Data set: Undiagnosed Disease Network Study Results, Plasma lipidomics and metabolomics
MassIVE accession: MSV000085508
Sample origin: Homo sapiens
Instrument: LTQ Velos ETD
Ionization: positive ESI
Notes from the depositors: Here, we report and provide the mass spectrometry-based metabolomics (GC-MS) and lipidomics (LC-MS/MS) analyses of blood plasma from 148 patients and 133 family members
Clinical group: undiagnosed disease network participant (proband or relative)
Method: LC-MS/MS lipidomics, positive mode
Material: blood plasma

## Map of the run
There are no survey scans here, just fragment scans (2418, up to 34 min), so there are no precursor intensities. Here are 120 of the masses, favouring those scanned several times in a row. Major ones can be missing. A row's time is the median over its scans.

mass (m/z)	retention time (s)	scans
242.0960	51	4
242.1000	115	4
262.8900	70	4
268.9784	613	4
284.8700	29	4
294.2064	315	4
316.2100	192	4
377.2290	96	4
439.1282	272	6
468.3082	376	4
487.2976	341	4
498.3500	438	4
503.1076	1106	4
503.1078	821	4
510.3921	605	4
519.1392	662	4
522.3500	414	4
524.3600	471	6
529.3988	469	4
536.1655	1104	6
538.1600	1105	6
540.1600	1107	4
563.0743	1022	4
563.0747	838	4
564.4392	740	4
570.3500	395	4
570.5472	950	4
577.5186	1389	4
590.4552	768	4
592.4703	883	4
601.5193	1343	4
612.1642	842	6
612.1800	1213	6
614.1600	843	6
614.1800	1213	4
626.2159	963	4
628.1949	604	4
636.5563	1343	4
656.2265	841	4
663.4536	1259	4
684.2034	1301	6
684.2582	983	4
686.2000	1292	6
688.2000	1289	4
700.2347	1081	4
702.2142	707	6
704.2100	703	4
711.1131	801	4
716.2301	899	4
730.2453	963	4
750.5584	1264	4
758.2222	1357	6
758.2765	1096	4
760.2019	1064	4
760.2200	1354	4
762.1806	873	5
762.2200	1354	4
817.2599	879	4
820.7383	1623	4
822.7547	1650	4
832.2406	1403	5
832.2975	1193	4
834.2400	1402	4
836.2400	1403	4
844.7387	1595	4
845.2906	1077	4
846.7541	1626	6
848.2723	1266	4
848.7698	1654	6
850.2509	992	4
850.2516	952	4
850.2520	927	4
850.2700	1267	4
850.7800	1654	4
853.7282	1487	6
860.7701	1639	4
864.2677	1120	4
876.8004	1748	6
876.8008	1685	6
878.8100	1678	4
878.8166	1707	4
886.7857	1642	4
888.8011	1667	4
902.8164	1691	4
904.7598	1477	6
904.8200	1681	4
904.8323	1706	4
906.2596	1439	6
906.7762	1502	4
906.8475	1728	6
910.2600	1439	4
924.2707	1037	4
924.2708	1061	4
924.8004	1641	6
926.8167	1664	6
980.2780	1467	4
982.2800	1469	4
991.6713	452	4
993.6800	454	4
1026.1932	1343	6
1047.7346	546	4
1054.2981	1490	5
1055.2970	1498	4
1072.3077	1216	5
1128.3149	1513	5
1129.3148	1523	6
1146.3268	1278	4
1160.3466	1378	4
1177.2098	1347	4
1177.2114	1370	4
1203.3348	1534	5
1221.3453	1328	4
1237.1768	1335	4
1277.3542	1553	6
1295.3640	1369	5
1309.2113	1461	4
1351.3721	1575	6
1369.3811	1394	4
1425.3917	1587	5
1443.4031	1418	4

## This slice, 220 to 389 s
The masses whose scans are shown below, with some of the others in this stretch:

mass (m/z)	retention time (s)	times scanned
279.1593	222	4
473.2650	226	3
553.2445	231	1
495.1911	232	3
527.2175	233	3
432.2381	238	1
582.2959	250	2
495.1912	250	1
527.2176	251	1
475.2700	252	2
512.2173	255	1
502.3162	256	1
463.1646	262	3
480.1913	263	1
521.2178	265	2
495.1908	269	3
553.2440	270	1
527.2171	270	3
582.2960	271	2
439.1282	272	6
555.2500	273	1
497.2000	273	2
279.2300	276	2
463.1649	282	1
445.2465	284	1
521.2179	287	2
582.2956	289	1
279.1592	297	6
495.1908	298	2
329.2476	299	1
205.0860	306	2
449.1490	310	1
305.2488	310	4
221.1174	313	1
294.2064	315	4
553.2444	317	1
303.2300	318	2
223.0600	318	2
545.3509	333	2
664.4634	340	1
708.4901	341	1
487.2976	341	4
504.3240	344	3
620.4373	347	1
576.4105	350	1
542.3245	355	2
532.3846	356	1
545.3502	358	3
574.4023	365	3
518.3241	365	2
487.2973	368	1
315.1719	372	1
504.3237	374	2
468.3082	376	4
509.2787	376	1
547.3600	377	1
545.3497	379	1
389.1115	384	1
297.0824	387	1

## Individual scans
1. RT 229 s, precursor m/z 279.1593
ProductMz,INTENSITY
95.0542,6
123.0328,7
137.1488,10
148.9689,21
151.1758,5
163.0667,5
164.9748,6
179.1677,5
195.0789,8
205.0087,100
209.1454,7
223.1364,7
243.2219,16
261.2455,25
The ion is C16H23O4+. A better scan would help confirm this. Some main peaks are unassigned, so the spectrum may be mixed.

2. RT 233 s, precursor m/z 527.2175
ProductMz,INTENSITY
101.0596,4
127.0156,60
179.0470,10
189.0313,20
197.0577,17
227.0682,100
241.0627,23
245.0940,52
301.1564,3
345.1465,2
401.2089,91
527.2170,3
C22H41O10P2+; most likely C22H40O10P2 as [M+H]+. No structure assigned.
Possible structures for C22H40O10P2 [M+H]+ (probability): COP(=O)(OC)OCC(CO)(CO)COP(=O)(OC)Oc1ccc(C(C)(C)C)cc1C(C)(C)C (in silico) 14%; other 86%
Peaks: 527.2170 C22H41O10P2+ precursor; 401.2089 C20H34O6P+; 245.0940 C11H18O4P+; 241.0627 C11H14O4P+; 227.0682 C7H16O6P+; 197.0577 C6H14O5P+; 189.0313 C7H10O4P+; 179.0470 C6H12O4P+; 127.0156 C2H8O4P+

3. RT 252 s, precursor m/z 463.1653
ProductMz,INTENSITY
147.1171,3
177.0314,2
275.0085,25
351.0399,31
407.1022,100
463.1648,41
Losses from the precursor: C4H8 to 407.1022. Formula candidates: C20H33O8P2+ 0.16.

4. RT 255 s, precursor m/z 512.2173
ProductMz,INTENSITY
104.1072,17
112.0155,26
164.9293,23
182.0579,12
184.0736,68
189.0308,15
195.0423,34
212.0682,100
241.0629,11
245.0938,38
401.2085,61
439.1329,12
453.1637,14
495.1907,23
Losses from the precursor: NH3 to 495.1907. Formula candidates: C21H40NO9P2+ 0.87. Under C21H40NO9P2+: assigned ions: 495.1907 C21H37O9P2+, 401.2085 C20H34O6P+, 245.0938 C11H18O4P+, 241.0629 C11H14O4P+, 212.0682 C6H15NO5P+, 195.0423 C6H12O5P+, 189.0308 C7H10O4P+, 184.0736 C5H15NO4P+, 182.0579 C5H13NO4P+.

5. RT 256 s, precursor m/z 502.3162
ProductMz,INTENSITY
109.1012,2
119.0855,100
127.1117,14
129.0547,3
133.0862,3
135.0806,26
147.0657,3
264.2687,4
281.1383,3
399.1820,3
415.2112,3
Formula candidates: C29H44NO6+ 0.85. Under C29H44NO6+: assigned product ions: 135.0806 C9H11O+, 127.1117 C8H15O+, 119.0855 C9H11+.

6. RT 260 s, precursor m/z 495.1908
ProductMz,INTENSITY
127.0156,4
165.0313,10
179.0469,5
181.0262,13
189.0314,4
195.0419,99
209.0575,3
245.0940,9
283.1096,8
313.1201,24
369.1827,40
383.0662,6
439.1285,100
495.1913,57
Losses from the precursor: C4H8 to 439.1285. Formula candidates: C21H37O9P2+ 0.77. Top candidate: [M+H]+ of C21H36O9P2. Under C21H37O9P2+: fragments: 439.1285 C17H29O9P2+, 383.0662 C13H21O9P2+, 369.1827 C19H30O5P+, 313.1201 C15H22O5P+, 283.1096 C14H20O4P+, 245.0940 C11H18O4P+, 195.0419 C6H12O5P+, 181.0262 C5H10O5P+, 179.0469 C6H12O4P+, 165.0313 C5H10O4P+, 127.0156 C2H8O4P+.

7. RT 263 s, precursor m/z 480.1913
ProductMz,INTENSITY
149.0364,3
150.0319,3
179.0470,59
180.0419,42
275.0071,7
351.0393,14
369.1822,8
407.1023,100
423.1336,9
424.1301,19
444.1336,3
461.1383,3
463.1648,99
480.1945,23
Losses from the precursor: NH3 to 463.1648, C4H8 to 424.1301.

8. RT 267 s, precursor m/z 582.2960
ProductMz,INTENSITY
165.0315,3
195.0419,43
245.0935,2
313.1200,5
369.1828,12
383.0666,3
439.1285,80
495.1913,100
Formula candidates: C26H50NO9P2+ 0.23.

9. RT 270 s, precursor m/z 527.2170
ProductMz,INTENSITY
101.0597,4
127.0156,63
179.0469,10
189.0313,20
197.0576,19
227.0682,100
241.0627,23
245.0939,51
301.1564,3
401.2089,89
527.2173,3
C22H41O10P2+; most likely C22H40O10P2 as [M+H]+. No structure assigned.
Possible structures for C22H40O10P2 [M+H]+ (probability): COP(=O)(OC)OCC(CO)(CO)COP(=O)(OC)Oc1ccc(C(C)(C)C)cc1C(C)(C)C (in silico) 14%; other 86%
Peaks: 527.2173 C22H41O10P2+ precursor; 401.2089 C20H34O6P+; 245.0939 C11H18O4P+; 241.0627 C11H14O4P+; 227.0682 C7H16O6P+; 197.0576 C6H14O5P+; 189.0313 C7H10O4P+; 179.0469 C6H12O4P+; 127.0156 C2H8O4P+; 101.0597 C5H9O2+

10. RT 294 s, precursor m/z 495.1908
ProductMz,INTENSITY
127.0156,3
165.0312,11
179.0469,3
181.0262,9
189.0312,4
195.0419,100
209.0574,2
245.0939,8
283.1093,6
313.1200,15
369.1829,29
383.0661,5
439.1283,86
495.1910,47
Losses from the precursor: C4H8 to 439.1283. Formula candidates: C21H37O9P2+ 0.81. Top candidate: [M+H]+ of C21H36O9P2. Under C21H37O9P2+: fragments: 439.1283 C17H29O9P2+, 383.0661 C13H21O9P2+, 369.1829 C19H30O5P+, 313.1200 C15H22O5P+, 283.1093 C14H20O4P+, 245.0939 C11H18O4P+, 195.0419 C6H12O5P+, 181.0262 C5H10O5P+, 165.0312 C5H10O4P+.

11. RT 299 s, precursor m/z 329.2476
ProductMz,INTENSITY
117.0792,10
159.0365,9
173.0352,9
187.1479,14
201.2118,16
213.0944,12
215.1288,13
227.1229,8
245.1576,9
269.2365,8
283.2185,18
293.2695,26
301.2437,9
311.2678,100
Tentative composition C22H33O2+. Some main peaks are unassigned, so the spectrum may be mixed.

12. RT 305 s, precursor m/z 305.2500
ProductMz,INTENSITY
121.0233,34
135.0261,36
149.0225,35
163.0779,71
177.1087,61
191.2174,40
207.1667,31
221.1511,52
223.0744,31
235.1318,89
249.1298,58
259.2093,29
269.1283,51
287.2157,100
Losses from the precursor: C2H6O to 259.2093.

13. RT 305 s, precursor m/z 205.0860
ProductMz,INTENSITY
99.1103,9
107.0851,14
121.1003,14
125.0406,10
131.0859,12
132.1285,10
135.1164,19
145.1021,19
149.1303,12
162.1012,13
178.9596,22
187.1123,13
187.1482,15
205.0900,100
Tentative composition C12H13O3+. A better scan would help confirm this.

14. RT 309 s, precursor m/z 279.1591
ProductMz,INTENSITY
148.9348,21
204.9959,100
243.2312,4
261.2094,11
The ion is C16H23O4+. A better scan would help confirm this. Some main peaks are unassigned, so the spectrum may be mixed.

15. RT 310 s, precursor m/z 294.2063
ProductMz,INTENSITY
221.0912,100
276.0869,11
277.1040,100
Tentative composition C17H28NO3+. Some main peaks are unassigned, so the spectrum may be mixed.

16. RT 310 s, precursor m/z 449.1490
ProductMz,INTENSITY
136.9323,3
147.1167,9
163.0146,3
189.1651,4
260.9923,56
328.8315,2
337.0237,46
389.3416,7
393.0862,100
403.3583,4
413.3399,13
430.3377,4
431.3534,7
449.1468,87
Losses from the precursor: C4H8 to 393.0862. By mass alone: 147.1167 C11H15+. Formula candidates: C20H25N4O6S+ 0.15.

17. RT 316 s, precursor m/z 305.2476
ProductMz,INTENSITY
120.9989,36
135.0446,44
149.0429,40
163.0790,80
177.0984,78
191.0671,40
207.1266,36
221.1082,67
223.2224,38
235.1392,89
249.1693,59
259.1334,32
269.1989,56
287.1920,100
Tentative composition C20H33O2+. Some main peaks are unassigned, so the spectrum may be mixed.

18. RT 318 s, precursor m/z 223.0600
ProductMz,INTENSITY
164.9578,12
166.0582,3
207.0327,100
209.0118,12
Reads as siloxane background ion.

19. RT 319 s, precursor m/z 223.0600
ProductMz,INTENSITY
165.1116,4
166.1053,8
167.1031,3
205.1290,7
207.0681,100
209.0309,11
Reads as siloxane background ion. A better scan would help confirm this.

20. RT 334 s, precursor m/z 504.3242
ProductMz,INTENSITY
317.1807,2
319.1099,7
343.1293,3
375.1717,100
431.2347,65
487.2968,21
Tentative composition C29H47NO4P+.
Possible structures for C29H43O4P [M+NH4]+ (probability): CC(C)(C)c1cc2c(c(C(C)(C)C)c1)OP(=O)(O)Oc1c(cc(C(C)(C)C)cc1C(C)(C)C)C2 47%; other 53%
Peaks: 487.2968 C29H44O4P+ (NH3 lost); 431.2347 C25H36O4P+ (C4H11N lost); 375.1717 C21H28O4P+; 319.1099 C17H20O4P+

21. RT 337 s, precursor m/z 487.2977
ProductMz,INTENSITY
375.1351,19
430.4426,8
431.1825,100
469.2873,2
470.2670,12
Tentative composition C29H44O4P+. A better scan would help confirm this. Some main peaks are unassigned, so the spectrum may be mixed.

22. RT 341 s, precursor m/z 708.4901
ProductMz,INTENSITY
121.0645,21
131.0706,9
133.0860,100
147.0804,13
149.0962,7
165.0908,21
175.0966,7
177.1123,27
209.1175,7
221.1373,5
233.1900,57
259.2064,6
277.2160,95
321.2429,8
C36H70NO12+; most likely C36H66O12 as [M+NH4]+. No structure assigned.
Possible structures for C36H66O12 [M+NH4]+ (probability): Octoxynol-11, CC(C)(C)CC(C)(C)c1ccc(OCCOCCOCCOCCOCCOCCOCCOCCOCCOCCOCCO)cc1 44%; CCCCCCCCc1ccc(OCCOCCOCCOCCOCCOCCOCCOCCOCCOCCOCCO)cc1 20%; other 36%
Peaks: 321.2429 C20H33O3+; 277.2160 C18H29O2+; 259.2064 C18H27O+; 233.1900 C16H25O+; 209.1175 C12H17O3+; 177.1123 C8H17O4+; 175.0966 C8H15O4+; 165.0908 C10H13O2+; 149.0962 C10H13O+; 147.0804 C10H11O+; 133.0860 C6H13O3+; 131.0706 C6H11O3+; 121.0645 C8H9O+

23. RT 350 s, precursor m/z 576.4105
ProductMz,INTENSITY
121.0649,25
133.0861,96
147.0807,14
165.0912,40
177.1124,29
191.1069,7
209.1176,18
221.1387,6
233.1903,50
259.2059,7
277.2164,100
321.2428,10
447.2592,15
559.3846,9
[M+NH4]+ of C30H54O9; best candidate, uncertain: Anapoe-X-114, CC(C)(C)CC(C)(C)c1ccc(OCCOCCOCCOCCOCCOCCOCCOCCO)cc1. Class: Benzene and substituted derivatives.
Possible structures for C30H54O9 [M+NH4]+ (probability): Anapoe-X-114, CC(C)(C)CC(C)(C)c1ccc(OCCOCCOCCOCCOCCOCCOCCOCCO)cc1 61%; other 39%
Peaks: 559.3846 C30H55O9+ (NH3 lost); 447.2592 C22H39O9+; 277.2164 C18H29O2+; 259.2059 C18H27O+; 233.1903 C16H25O+; 221.1387 C10H21O5+; 209.1176 C12H17O3+; 191.1069 C12H15O2+; 177.1124 C8H17O4+; 165.0912 C10H13O2+; 147.0807 C10H11O+; 133.0861 C6H13O3+; 121.0649 C8H9O+

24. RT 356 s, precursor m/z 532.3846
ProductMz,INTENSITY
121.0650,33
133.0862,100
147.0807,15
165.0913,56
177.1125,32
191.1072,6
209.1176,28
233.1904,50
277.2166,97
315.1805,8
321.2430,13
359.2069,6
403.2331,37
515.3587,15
[M+NH4]+ of C28H50O8, probably CC(C)(C)CC(C)(C)c1ccc(OCCOCCOCCOCCOCCOCCOCCO)cc1. Class: Benzene and substituted derivatives.
Possible structures for C28H50O8 [M+NH4]+ (probability): CC(C)(C)CC(C)(C)c1ccc(OCCOCCOCCOCCOCCOCCOCCO)cc1 74%; other 26%
Peaks: 515.3587 C28H51O8+ (NH3 lost); 403.2331 C20H35O8+ (piece *c1ccc(OCCOCCOCCOCCOCCOCCOCCO)cc1); 359.2069 C18H31O7+; 315.1805 C16H27O6+; 277.2166 C18H29O2+ (piece *CCOCCOc1ccc(C(C)(C)CC(C)(C)C)cc1); 233.1904 C16H25O+ (piece *CCOc1ccc(C(C)(C)CC(C)(C)C)cc1); 209.1176 C12H17O3+; 191.1072 C12H15O2+; 165.0913 C10H13O2+; 147.0807 C10H11O+; 121.0650 C8H9O+

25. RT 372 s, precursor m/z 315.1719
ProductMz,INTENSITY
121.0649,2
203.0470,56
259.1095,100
C16H28O4P+; most likely C16H27O4P as [M+H]+. No structure assigned.
Peaks: 259.1095 C12H20O4P+ (C4H8 lost); 203.0470 C8H12O4P+

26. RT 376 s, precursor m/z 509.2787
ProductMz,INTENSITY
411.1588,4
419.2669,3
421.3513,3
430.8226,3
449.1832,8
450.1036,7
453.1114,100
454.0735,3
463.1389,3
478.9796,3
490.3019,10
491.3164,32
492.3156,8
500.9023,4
Tentative composition C29H43NaO4P+. Another ion of the same compound would help confirm this.

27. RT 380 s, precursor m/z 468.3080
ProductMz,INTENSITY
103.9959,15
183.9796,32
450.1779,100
The ion is C22H47NO7P+. A better scan would help confirm this. Some main peaks are unassigned, so the spectrum may be mixed.

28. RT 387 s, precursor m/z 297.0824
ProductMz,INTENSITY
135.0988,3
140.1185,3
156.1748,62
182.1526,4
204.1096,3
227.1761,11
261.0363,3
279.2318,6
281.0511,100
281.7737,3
[M+Na]+ of C12H13F3N2O2; best candidate, uncertain: Fluzinamide, CNC(=O)N1CC(Oc2cccc(C(F)(F)F)c2)C1.
Possible structures for C12H13F3N2O2 [M+Na]+ (probability): Fluzinamide, CNC(=O)N1CC(Oc2cccc(C(F)(F)F)c2)C1 62%; other 38%
Peaks: 281.0511 C11H9F3N2NaO2+ (CH4 lost)

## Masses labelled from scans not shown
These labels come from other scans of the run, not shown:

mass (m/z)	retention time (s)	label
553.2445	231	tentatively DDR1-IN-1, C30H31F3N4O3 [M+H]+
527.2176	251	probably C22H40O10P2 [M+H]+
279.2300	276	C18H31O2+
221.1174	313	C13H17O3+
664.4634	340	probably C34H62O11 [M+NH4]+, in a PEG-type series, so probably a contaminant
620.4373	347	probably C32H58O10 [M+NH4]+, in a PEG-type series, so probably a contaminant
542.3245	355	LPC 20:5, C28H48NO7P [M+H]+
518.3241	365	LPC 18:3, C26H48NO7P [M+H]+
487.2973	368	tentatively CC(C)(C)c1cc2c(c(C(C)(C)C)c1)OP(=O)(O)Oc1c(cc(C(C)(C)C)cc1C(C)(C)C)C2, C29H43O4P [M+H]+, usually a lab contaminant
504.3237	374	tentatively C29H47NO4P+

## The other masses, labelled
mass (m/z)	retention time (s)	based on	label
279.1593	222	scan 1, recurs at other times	probably C16H23O4+ (the spectrum may be mixed) (perhaps background, or a peak's tail)
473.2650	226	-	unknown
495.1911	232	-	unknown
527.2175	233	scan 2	probably C22H40O10P2 [M+H]+
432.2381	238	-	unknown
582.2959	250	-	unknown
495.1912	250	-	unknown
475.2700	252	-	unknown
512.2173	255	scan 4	unknown
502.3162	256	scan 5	unknown
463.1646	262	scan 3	unknown
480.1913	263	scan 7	unknown
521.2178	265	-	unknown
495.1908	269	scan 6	unknown
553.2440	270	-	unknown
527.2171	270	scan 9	probably C22H40O10P2 [M+H]+
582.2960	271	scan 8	unknown
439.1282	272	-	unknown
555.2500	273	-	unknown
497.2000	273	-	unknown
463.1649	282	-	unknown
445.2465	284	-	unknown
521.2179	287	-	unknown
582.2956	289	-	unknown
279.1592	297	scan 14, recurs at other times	probably C16H23O4+ (the spectrum may be mixed) (perhaps background, or a peak's tail)
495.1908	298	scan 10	unknown
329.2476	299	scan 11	tentatively C22H33O2+ (the spectrum may be mixed)
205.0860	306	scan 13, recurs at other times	tentatively C12H13O3+ (perhaps background, or a peak's tail)
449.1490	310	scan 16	unknown
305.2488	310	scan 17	tentatively C20H33O2+ (the spectrum may be mixed)
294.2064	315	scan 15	tentatively C17H28NO3+ (the spectrum may be mixed)
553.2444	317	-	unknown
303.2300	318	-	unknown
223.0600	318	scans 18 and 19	probably a siloxane background ion
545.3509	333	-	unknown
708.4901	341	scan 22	probably C36H66O12 [M+NH4]+, in a PEG-type series, so probably a contaminant
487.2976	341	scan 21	tentatively C29H44O4P+ (the spectrum may be mixed)
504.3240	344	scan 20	tentatively C29H47NO4P+
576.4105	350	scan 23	tentatively Anapoe-X-114, C30H54O9 [M+NH4]+, usually a lab contaminant
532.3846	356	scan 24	likely CC(C)(C)CC(C)(C)c1ccc(OCCOCCOCCOCCOCCOCCOCCO)cc1, C28H50O8 [M+NH4]+, usually a lab contaminant
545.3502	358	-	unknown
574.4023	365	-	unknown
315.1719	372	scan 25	probably C16H27O4P [M+H]+
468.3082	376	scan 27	probably C22H47NO7P+ (the spectrum may be mixed)
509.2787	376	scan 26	tentatively C29H43NaO4P+
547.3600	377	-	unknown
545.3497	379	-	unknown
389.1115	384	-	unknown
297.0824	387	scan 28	tentatively Fluzinamide, C12H13F3N2O2 [M+Na]+